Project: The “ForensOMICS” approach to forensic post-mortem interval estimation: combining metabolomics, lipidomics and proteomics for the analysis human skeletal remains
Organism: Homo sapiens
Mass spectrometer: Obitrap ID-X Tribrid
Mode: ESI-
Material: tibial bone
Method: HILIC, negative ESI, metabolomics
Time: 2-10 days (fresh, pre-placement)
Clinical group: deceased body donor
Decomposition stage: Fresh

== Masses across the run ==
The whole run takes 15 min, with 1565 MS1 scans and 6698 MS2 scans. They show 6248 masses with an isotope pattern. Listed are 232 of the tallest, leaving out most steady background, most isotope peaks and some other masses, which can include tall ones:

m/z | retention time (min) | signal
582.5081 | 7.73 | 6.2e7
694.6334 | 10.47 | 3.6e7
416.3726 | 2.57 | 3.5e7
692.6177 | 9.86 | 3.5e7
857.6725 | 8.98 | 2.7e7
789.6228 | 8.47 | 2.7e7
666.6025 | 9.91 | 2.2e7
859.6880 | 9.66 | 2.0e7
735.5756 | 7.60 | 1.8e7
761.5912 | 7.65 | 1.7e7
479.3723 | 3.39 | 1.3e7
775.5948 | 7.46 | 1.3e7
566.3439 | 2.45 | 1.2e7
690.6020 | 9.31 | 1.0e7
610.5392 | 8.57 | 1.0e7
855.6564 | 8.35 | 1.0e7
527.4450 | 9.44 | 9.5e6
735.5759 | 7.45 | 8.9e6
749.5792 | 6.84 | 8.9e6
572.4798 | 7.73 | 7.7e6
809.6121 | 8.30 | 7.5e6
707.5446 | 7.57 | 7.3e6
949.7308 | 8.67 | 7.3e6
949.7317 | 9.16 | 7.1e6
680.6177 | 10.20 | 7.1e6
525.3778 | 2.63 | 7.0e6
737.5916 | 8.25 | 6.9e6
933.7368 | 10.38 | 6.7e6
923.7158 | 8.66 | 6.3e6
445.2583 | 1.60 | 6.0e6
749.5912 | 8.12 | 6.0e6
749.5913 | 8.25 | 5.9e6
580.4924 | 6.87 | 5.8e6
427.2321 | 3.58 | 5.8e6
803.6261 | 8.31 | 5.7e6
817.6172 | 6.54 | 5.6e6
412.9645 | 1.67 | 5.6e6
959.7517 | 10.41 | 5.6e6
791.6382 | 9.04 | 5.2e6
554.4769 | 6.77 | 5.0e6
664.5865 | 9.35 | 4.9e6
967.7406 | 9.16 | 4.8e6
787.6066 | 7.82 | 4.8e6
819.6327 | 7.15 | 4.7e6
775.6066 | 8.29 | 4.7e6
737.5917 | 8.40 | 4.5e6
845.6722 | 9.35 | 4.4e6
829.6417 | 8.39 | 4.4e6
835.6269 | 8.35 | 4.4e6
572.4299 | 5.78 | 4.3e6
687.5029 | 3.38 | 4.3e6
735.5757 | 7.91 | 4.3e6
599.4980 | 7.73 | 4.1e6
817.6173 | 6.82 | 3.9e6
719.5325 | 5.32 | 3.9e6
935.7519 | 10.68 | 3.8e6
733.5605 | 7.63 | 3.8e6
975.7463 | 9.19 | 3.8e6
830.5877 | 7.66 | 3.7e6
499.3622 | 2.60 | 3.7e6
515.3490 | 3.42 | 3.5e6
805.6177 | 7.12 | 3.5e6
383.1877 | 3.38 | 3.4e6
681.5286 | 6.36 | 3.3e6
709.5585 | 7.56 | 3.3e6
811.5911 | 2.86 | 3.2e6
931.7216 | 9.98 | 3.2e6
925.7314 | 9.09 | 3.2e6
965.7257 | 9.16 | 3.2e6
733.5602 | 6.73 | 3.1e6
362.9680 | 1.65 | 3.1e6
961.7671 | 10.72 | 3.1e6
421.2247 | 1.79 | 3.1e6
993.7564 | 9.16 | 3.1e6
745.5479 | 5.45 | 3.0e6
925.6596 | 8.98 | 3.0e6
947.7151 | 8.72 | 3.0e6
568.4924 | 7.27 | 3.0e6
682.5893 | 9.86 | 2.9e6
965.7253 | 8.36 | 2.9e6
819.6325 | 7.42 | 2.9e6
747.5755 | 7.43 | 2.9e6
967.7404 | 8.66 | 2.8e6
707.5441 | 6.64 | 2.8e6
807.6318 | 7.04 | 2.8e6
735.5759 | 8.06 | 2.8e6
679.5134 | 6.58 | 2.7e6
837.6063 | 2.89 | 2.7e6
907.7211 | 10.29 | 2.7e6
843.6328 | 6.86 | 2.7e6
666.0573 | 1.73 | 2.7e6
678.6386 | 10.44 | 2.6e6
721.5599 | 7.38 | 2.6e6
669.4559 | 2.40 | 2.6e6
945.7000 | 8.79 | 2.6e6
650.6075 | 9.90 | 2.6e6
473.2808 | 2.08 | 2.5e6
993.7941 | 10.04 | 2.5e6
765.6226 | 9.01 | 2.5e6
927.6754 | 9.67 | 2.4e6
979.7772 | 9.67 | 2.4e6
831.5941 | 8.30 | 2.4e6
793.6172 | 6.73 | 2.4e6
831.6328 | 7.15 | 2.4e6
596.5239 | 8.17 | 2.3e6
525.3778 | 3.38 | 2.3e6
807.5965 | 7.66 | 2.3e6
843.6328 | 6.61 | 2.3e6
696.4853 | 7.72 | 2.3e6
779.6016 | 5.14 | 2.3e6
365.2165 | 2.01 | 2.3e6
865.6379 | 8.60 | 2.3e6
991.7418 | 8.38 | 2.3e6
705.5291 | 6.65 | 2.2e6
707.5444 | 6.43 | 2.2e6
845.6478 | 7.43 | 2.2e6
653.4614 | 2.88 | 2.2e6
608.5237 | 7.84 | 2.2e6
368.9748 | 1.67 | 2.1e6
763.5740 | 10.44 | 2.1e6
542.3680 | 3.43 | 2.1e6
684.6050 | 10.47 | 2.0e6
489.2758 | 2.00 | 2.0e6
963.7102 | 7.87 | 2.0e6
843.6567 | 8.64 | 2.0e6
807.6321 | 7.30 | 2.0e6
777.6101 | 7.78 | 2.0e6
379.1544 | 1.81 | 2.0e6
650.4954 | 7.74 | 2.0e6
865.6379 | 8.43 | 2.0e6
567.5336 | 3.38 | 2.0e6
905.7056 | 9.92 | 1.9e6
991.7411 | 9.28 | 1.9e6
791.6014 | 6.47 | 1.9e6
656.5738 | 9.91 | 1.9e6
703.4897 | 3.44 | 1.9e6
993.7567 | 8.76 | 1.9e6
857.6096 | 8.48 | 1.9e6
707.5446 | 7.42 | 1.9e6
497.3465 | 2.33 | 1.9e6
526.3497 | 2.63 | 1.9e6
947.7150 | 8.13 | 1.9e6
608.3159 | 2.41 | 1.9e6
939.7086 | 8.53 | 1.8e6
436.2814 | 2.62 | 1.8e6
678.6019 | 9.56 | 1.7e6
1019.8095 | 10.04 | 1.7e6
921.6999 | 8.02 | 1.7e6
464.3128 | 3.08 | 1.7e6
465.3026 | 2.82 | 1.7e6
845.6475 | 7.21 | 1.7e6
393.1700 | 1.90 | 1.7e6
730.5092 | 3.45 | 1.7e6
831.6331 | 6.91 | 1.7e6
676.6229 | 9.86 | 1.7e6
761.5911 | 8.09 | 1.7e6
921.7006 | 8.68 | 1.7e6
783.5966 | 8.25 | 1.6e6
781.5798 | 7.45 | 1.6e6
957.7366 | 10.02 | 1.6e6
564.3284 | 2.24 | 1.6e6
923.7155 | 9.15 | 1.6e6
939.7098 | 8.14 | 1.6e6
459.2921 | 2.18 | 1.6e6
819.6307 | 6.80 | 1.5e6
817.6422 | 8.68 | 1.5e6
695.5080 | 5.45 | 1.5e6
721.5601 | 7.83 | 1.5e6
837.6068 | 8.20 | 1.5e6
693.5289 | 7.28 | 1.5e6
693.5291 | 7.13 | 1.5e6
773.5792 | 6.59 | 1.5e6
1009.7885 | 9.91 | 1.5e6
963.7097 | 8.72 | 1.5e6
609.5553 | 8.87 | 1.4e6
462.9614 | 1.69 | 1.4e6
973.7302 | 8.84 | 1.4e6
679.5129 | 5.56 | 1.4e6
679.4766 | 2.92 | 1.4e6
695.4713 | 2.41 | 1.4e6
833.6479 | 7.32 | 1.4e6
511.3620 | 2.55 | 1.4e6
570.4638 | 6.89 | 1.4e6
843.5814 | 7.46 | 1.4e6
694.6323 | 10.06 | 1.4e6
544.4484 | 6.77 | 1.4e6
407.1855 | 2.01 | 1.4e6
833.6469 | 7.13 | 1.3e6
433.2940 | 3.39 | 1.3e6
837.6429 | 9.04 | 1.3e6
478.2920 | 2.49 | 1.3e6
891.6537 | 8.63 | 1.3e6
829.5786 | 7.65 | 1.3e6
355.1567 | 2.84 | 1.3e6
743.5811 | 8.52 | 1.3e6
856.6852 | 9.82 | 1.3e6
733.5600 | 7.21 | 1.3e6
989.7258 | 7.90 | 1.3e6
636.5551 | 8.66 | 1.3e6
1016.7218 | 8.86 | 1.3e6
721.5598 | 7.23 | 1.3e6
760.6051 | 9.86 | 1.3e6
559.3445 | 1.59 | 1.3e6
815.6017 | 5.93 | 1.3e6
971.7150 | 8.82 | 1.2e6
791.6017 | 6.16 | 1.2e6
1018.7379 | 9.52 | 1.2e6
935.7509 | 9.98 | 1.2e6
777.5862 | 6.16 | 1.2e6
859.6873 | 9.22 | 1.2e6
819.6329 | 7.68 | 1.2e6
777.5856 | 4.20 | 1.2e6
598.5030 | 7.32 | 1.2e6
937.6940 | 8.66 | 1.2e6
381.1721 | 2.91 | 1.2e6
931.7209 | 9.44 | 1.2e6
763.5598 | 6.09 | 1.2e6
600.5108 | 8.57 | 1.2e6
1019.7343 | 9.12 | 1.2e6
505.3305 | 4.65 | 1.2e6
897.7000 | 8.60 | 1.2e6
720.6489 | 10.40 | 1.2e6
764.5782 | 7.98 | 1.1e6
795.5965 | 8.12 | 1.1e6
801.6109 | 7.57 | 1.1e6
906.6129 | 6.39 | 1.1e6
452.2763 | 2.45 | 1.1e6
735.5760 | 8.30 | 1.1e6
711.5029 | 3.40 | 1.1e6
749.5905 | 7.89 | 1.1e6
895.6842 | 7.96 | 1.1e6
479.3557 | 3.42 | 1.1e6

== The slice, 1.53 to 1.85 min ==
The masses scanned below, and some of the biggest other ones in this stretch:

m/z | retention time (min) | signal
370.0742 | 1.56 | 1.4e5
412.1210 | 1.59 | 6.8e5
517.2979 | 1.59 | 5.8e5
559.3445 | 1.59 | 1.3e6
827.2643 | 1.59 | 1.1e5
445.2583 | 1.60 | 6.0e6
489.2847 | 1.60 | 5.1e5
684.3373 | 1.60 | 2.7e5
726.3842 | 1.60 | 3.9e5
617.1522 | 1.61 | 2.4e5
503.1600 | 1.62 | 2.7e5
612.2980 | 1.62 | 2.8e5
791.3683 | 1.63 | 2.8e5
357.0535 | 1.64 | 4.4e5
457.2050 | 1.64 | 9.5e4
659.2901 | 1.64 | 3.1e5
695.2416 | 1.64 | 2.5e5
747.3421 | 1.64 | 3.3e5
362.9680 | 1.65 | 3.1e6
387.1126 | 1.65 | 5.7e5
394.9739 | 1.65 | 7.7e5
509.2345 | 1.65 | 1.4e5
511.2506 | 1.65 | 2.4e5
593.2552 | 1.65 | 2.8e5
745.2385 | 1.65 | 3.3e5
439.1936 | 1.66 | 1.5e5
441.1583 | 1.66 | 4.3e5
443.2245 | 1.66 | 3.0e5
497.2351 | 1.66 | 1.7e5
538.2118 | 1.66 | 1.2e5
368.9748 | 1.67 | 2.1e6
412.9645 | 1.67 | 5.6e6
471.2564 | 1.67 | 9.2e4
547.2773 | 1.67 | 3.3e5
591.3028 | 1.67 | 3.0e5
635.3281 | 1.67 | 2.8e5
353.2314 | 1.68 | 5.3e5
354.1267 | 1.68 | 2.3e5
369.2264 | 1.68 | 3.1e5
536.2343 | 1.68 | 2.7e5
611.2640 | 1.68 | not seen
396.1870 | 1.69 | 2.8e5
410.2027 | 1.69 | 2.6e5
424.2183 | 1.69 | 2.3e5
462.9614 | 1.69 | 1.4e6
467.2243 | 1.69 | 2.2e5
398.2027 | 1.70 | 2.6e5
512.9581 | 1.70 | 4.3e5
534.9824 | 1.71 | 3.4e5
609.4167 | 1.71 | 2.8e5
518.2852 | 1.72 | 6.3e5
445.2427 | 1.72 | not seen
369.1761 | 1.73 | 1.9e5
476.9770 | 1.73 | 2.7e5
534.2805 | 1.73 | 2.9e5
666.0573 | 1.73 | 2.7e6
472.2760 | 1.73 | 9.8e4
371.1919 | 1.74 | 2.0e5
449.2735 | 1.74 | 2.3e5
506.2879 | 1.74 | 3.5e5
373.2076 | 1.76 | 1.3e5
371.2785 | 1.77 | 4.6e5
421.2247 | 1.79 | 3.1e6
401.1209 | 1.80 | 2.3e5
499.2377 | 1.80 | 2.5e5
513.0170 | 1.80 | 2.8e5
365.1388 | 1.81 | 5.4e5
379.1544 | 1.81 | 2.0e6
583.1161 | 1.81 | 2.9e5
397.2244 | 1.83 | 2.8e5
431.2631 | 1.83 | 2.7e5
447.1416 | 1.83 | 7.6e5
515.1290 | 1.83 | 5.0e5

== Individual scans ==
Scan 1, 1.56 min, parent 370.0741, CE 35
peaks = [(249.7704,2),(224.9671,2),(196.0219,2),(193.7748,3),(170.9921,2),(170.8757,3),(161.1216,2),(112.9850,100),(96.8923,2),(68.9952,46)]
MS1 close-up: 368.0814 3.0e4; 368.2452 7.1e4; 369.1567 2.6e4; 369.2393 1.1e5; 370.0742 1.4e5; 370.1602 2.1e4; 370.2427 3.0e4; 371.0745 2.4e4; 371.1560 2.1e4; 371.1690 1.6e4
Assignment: Likely inorganic or metal-containing ion. Confidence 0.65.

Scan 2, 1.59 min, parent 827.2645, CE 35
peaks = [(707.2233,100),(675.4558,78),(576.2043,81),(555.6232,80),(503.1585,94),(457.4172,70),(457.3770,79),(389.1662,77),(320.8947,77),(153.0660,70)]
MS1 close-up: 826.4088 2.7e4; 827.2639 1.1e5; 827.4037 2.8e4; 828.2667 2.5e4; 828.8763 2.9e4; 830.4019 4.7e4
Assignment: Tentative composition C30H51O26-. Much of the strong signal is not assigned to this ion.

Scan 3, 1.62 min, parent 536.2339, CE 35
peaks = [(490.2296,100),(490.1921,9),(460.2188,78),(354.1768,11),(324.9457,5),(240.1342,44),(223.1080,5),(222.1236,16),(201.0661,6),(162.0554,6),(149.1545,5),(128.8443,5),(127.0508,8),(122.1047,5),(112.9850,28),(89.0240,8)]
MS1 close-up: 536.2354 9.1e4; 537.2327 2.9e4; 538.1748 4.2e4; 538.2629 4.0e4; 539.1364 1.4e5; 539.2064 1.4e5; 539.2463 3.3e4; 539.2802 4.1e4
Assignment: The ion is C24H34N5O9-. Confidence 1.00.
Fragment ions: 89.0240: C3H5O3-; 127.0508: C5H7N2O2-; 162.0554: C9H8NO2-; 201.0661: C11H9N2O2-; 222.1236: C11H16N3O2-; 223.1080: C11H15N2O3-; 240.1342: C11H18N3O3-; 354.1768: C15H24N5O5-; 490.1921: C22H28N5O8- (loss of C2H6O); 490.2296: C23H32N5O7- (loss of CH2O2)

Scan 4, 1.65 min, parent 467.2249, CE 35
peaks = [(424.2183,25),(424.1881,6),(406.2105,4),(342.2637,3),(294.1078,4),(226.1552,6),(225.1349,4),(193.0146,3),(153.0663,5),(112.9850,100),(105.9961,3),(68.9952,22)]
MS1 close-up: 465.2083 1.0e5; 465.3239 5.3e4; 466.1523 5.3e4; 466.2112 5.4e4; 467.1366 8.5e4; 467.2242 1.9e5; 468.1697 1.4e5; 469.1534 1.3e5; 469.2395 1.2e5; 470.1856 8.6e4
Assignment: Ion C22H34F3O7-, likely [M+CF3COO]- of C20H34O5; structure open. Another ion of the same compound would help confirm this. Confidence 0.89.
Fragment ions: 68.9952: CF3-; 112.9850: C2F3O2-

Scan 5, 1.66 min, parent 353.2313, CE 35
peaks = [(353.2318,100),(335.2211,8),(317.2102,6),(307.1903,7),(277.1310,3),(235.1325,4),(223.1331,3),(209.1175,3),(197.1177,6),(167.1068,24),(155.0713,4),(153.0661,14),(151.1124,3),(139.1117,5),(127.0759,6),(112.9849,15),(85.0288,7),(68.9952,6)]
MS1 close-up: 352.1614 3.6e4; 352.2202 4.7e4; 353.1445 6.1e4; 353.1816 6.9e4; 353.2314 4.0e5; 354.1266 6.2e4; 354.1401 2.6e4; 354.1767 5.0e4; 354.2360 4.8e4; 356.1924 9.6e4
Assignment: Elutes with scan 4, and together they fit one molecule, C20H34O5, as [M+CF3COO]- there and [M-H]- here. So this ion is probably C20H33O5-.
Fragment ions: 85.0288: C4H5O2-; 127.0759: C7H11O2-; 139.1117: C9H15O-; 151.1124: C10H15O-; 167.1068: C10H15O2-; 197.1177: C11H17O3-; 209.1175: C12H17O3-; 223.1331: C13H19O3-; 235.1325: C14H19O3-; 307.1903: C18H27O4- (loss of C2H6O); 317.2102: C20H29O3- (loss of 2 H2O); 335.2211: C20H31O4- (loss of H2O); 353.2318: C20H33O5- (precursor)

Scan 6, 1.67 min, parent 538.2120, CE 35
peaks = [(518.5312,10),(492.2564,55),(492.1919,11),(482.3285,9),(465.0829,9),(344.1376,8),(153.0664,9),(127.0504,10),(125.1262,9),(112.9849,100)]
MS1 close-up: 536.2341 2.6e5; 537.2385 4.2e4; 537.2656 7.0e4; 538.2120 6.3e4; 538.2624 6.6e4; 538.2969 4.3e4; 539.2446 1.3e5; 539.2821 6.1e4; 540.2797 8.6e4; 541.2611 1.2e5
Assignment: Unknown. The spectrum may be mixed.

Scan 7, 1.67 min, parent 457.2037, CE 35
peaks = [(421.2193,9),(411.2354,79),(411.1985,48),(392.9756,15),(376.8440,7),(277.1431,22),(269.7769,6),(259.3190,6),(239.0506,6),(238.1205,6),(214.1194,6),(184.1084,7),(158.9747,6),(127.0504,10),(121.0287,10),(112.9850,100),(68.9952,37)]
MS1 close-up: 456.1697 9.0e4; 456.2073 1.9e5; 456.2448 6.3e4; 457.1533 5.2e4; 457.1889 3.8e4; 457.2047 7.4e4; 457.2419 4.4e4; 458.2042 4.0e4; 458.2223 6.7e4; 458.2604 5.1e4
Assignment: Losses from the precursor: CH2O2 to 411.1985. The spectrum may be mixed.

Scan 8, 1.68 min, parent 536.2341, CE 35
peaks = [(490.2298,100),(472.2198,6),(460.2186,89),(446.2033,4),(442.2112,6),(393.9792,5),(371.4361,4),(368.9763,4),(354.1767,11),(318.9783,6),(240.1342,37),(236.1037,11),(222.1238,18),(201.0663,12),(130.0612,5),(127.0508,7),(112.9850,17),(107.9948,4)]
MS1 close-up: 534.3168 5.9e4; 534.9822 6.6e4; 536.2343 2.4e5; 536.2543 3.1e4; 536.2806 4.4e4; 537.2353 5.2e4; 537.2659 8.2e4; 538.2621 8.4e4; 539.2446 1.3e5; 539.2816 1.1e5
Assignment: The ion is C24H34N5O9-. Confidence 1.00.
Fragment ions: 127.0508: C5H7N2O2-; 130.0612: C4H8N3O2-; 201.0663: C11H9N2O2-; 222.1238: C11H16N3O2-; 236.1037: C11H14N3O3-; 240.1342: C11H18N3O3-; 354.1767: C15H24N5O5-; 460.2186: C22H30N5O6- (loss of C2H4O3)

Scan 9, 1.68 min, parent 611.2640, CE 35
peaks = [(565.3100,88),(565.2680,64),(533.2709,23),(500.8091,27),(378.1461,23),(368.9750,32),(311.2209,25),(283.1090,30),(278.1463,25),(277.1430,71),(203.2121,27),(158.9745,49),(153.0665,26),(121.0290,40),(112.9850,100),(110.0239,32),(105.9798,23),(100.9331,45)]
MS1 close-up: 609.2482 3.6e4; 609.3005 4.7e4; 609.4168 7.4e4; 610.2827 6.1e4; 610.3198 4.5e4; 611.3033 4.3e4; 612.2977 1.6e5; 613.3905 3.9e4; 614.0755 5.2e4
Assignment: Unknown.

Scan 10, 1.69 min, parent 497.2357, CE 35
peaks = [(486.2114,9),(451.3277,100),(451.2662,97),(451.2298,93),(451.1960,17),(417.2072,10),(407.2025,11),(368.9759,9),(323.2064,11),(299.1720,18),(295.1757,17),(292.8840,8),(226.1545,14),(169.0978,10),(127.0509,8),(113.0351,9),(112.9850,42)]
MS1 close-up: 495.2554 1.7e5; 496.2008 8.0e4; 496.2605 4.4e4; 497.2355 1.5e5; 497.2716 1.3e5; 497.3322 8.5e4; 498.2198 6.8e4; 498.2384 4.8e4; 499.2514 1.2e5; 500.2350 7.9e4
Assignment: Losses from the precursor: CH2O2 to 451.2298. The spectrum may be mixed.

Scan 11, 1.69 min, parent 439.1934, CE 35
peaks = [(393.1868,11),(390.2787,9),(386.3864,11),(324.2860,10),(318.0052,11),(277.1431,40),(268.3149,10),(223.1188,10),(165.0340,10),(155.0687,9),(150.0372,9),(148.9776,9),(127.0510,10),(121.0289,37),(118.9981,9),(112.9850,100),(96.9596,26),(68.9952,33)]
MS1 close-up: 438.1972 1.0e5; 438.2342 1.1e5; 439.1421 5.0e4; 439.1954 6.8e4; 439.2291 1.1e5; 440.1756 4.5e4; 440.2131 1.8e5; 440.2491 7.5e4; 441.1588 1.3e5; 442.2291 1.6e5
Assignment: No confident match or formula. The spectrum may be mixed.

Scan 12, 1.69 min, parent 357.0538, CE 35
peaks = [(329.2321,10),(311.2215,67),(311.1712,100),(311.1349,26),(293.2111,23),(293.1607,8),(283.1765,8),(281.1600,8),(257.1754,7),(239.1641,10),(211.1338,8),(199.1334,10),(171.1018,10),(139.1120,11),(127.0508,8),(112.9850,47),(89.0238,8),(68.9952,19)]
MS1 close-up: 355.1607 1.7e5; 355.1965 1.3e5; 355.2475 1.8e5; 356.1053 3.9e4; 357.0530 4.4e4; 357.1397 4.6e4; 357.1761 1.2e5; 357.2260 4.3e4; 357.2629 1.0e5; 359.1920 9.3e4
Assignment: Unknown. The spectrum may be mixed.

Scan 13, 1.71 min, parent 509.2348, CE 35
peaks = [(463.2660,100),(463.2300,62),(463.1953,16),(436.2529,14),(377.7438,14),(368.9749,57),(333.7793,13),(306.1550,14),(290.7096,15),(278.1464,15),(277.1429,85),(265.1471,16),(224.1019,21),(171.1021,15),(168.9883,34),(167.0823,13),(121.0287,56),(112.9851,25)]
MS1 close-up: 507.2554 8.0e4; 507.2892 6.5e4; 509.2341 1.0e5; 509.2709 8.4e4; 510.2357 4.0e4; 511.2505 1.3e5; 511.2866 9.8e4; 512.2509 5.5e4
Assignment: Losses from the precursor: C8H13NO5 to 306.1550.

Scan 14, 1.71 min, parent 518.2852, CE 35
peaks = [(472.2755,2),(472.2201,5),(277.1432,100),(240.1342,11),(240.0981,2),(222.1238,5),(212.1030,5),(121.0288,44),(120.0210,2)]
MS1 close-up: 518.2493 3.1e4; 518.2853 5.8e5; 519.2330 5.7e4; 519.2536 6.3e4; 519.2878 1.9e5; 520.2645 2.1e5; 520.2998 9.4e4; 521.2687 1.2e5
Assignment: Formula candidates: C27H40N3O7-, score 0.67. The first would be C27H41N3O7 as [M-H]-. Under C27H40N3O7-: peaks explained: 277.1432 C16H21O4-, 240.1342 C11H18N3O3-, 222.1238 C11H16N3O2-, 212.1030 C9H14N3O3-, 121.0288 C7H5O2-.

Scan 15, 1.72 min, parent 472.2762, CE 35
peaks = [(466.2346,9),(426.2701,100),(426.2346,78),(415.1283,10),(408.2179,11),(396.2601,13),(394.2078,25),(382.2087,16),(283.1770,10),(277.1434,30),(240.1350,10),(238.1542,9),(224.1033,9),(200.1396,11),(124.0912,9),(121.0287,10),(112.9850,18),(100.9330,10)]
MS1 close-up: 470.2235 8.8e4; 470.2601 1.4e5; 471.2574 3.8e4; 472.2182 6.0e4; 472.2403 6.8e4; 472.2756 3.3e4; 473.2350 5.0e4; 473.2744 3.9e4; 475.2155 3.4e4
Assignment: The ion is C21H38N5O7-. Confidence 0.94.
Fragment ions: 121.0287: C7H5O2-; 200.1396: C9H18N3O2-; 224.1033: C10H14N3O3-; 238.1542: C12H20N3O2-; 277.1434: C16H21O4-; 283.1770: C15H25NO4-•; 394.2078: C18H28N5O5-; 396.2601: C19H34N5O4- (loss of C2H4O3); 426.2701: C20H36N5O5- (loss of CH2O2)

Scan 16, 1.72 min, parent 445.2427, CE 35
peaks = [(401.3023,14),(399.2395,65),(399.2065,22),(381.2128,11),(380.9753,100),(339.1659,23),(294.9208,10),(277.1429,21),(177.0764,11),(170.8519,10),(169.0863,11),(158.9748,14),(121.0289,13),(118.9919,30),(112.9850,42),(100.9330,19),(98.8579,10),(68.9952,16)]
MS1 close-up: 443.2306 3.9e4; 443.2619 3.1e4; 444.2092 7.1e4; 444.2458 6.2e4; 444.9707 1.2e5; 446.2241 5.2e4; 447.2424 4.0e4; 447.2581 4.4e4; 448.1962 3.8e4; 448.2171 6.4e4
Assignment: Tentative composition C22H37O9-. Much of the strong signal is not assigned to this ion.

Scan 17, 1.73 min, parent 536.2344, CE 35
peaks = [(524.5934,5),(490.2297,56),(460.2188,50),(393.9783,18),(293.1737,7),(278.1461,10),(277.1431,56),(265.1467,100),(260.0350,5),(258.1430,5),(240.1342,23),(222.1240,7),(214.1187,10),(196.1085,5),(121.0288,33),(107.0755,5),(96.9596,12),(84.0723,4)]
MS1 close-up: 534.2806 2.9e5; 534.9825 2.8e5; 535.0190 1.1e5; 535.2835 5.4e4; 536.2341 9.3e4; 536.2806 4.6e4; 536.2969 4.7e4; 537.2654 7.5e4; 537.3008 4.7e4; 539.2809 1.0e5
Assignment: The ion is C24H34N5O9-. Confidence 0.96.
Fragment ions: 121.0288: C7H5O2-; 196.1085: C9H14N3O2-; 214.1187: C9H16N3O3-; 222.1240: C11H16N3O2-; 240.1342: C11H18N3O3-; 265.1467: C18H19NO-•; 277.1431: C16H21O4-; 293.1737: C17H25O4-

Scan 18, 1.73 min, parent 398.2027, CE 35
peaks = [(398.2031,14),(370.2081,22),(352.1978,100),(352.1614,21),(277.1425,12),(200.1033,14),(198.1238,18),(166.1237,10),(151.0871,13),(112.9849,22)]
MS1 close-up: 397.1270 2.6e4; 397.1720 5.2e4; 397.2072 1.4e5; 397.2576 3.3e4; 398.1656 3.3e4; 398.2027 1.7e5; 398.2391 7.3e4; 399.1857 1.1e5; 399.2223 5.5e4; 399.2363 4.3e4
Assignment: Losses from the precursor: CO to 370.2081, CH2O2 to 352.1978, C2H6O to 352.1614.

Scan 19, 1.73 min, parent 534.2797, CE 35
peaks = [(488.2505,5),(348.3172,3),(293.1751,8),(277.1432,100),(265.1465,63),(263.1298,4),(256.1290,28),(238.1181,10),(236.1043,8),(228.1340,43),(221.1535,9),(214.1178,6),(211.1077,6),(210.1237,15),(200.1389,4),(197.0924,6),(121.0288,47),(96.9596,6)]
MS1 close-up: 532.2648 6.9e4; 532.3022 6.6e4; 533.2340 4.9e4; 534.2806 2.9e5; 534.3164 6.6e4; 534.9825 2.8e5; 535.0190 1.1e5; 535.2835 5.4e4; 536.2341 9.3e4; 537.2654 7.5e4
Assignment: Formula candidates: C27H40N3O8-, score 0.33.

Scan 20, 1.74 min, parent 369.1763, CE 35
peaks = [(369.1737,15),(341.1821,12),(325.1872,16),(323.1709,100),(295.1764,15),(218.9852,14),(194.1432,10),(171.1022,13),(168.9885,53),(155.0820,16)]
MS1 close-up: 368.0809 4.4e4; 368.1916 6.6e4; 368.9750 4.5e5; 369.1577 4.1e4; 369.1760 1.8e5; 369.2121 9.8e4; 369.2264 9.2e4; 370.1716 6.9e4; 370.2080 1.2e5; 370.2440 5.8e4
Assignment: Losses from the precursor: CH2O2 to 323.1709. Formula candidates: C16H25N4O6-, score 0.83. Under C16H25N4O6-: assigned product ions: 341.1821 C15H25N4O5-, 325.1872 C15H25N4O4-, 323.1709 C15H23N4O4-, 295.1764 C14H23N4O3-, 171.1022 C9H15O3-, 155.0820 C7H11N2O2-. The spectrum may be mixed.

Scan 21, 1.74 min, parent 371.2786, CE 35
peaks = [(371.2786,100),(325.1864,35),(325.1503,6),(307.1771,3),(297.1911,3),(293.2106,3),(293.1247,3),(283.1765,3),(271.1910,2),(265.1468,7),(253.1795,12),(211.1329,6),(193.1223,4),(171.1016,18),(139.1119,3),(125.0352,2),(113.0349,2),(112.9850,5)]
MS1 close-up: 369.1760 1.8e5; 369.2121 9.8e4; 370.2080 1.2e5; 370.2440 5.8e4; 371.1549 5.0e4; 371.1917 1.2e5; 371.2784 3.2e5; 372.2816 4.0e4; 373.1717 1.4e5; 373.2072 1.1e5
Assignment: Ion C21H39O5-, likely [M-H]- of C21H40O5; structure open.

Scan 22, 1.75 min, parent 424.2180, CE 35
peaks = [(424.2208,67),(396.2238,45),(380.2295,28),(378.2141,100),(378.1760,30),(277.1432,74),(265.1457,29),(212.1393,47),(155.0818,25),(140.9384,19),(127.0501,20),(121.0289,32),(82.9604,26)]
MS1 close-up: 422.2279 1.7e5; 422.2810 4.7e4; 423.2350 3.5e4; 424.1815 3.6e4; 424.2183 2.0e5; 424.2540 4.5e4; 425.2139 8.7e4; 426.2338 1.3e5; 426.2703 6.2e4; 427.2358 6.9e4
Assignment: Losses from the precursor: C2H6O to 378.1760.

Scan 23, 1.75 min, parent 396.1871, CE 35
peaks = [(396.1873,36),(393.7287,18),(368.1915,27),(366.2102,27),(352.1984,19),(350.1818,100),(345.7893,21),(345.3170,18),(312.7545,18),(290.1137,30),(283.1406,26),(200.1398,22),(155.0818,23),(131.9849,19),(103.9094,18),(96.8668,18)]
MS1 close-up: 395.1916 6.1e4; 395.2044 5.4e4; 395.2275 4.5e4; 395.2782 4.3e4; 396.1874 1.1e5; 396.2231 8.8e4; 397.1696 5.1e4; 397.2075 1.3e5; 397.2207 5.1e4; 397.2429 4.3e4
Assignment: Losses from the precursor: CO to 368.1915, CH2O2 to 350.1818.

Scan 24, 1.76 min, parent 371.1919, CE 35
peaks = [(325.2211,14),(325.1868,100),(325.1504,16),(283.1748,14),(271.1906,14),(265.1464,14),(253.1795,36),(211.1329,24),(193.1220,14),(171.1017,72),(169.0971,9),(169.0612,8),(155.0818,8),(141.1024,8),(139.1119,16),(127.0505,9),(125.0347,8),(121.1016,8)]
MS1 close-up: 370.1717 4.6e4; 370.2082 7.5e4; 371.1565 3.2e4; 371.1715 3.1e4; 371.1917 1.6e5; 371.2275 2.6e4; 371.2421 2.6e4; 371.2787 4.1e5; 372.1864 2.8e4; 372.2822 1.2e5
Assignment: Tentative composition C16H27N4O6-. Confidence 0.55. The spectrum may be mixed.
Fragment ions: 121.1016: C9H13-; 125.0347: C5H5N2O2-; 127.0505: C5H7N2O2-; 139.1119: C9H15O-; 141.1024: C7H13N2O-; 155.0818: C7H11N2O2-; 169.0612: C7H9N2O3-; 169.0971: C8H13N2O2-; 171.1017: C9H15O3-; 193.1220: C12H17O2-; 211.1329: C12H19O3-; 325.1504: C14H21N4O5- (loss of C2H6O); 325.1868: C15H25N4O4- (loss of CH2O2)

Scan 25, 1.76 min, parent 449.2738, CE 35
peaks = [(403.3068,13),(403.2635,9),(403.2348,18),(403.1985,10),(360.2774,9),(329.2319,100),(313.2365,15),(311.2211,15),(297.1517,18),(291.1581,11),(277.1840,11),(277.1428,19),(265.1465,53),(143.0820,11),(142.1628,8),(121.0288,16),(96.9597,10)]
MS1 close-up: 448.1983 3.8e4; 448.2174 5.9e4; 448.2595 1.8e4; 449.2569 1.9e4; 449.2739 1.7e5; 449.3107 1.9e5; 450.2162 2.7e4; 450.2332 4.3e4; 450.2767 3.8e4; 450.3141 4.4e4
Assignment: The ion is C22H41O9-. The spectrum may be mixed.

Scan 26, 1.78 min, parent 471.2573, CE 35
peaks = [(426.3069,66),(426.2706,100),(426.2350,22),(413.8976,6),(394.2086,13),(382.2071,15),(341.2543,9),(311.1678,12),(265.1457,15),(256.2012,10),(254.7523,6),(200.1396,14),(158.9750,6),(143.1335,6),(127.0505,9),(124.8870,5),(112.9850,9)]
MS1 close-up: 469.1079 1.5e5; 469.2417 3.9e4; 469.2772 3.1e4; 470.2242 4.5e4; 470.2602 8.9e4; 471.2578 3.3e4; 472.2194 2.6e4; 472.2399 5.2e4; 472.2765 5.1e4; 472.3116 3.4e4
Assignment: The ion is C22H40NaO9-. Another ion of the same compound would help confirm this. Much of the strong signal is not assigned to this ion.

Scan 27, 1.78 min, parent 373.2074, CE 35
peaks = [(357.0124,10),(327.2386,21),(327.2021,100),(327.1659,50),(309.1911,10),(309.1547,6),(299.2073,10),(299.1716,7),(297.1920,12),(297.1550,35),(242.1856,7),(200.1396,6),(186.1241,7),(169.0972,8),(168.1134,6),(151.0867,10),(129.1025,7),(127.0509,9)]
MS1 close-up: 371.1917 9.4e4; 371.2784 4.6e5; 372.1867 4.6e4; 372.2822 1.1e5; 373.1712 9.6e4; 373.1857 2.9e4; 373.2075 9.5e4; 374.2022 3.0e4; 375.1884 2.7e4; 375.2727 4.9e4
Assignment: Tentative composition C16H29N4O6-. Confidence 0.60. The spectrum may be mixed.
Fragment ions: 127.0509: C5H7N2O2-; 129.1025: C6H13N2O-; 151.0867: C8H11N2O-; 168.1134: C8H14N3O-; 169.0972: C8H13N2O2-; 186.1241: C8H16N3O2-; 200.1396: C9H18N3O2-; 242.1856: C12H24N3O2-; 297.1550: C13H21N4O4- (loss of C3H8O2); 297.1920: C14H25N4O3- (loss of C2H4O3); 299.1716: C13H23N4O4- (loss of C3H6O2); 299.2073: C14H27N4O3- (loss of C2H2O3); 309.1547: C14H21N4O4-; 309.1911: C15H25N4O3- (loss of CH2O2 + H2O); 327.1659: C14H23N4O5- (loss of C2H6O); 327.2021: C15H27N4O4- (loss of CH2O2)

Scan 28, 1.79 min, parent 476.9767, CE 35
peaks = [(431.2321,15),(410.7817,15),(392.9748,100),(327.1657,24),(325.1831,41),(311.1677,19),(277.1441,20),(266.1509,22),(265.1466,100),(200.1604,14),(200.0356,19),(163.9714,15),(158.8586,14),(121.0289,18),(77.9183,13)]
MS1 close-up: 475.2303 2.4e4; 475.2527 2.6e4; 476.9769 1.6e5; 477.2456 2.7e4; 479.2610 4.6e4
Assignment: Likely inorganic or metal-containing ion. A better scan would help confirm this. Confidence 0.78.

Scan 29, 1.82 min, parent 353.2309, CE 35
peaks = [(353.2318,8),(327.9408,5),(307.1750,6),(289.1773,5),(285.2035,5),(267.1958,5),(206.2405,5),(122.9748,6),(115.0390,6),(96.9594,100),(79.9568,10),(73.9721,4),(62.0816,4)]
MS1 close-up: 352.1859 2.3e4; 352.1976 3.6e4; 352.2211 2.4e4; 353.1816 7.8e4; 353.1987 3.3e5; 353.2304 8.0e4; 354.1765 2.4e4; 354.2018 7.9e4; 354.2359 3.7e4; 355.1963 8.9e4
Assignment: Appears at about the same time as scan 4, and together they fit one molecule, C20H34O5, as [M+CF3COO]- there and [M-H]- here. The ion is then C20H33O5-.

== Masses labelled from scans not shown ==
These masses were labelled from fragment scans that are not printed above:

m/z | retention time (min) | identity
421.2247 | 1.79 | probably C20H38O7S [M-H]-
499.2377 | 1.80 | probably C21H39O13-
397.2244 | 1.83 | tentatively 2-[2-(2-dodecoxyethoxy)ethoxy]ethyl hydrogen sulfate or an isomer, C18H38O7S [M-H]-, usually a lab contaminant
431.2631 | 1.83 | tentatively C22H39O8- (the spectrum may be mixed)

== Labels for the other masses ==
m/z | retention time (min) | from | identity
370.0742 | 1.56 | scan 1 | probably an inorganic or metal-containing ion
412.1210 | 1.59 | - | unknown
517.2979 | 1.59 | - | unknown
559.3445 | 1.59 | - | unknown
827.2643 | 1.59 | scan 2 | tentatively C30H51O26- (the spectrum may be mixed)
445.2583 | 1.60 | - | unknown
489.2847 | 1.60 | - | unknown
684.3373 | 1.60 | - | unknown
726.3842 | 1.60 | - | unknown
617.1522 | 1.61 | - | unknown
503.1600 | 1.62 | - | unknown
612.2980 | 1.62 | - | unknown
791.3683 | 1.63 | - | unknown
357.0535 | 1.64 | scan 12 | unknown
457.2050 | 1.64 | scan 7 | unknown
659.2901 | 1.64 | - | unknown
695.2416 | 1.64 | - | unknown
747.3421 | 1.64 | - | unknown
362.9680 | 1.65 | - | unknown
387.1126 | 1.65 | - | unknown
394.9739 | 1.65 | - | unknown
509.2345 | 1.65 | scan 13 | unknown
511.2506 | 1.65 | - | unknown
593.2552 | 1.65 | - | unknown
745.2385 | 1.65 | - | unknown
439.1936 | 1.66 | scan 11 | unknown
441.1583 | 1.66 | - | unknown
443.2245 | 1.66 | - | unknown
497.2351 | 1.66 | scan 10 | unknown
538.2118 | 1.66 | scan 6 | unknown
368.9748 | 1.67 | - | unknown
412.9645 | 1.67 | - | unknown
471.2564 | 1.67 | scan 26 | probably C22H40NaO9- (the spectrum may be mixed)
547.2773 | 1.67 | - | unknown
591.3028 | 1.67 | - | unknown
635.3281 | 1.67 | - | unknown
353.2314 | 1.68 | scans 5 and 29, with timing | probably [M-H]- of the molecule that gives 467.2243 (C20H34O5)
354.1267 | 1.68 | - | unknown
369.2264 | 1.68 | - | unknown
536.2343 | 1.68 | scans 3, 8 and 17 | C24H34N5O9-
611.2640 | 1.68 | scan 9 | unknown
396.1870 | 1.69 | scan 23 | unknown
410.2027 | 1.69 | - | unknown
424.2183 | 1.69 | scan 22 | unknown
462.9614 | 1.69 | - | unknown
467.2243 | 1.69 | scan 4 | probably C20H34O5 [M+CF3COO]-
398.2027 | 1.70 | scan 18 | unknown
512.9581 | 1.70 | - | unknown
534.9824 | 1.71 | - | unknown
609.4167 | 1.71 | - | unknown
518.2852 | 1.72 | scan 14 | unknown
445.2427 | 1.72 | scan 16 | tentatively C22H37O9- (the spectrum may be mixed) (not in the survey scan, so doubtful)
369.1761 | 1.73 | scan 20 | unknown
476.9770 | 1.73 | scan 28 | probably an inorganic or metal-containing ion
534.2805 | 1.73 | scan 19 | unknown
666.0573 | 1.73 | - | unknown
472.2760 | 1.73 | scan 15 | C21H38N5O7-
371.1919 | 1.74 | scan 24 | tentatively C16H27N4O6- (the spectrum may be mixed)
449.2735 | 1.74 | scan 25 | probably C22H41O9- (the spectrum may be mixed)
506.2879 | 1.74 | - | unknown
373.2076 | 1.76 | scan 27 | tentatively C16H29N4O6- (the spectrum may be mixed)
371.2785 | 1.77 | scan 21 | probably C21H40O5 [M-H]-
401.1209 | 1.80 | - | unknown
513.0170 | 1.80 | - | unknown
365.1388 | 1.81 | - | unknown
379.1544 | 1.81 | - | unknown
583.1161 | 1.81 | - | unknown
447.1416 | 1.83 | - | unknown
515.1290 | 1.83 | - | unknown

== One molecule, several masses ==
- At 1.69 min, 2 masses probably come from one molecule, C20H34O5: 467.2243 [M+CF3COO]- and 353.2314 [M-H]-.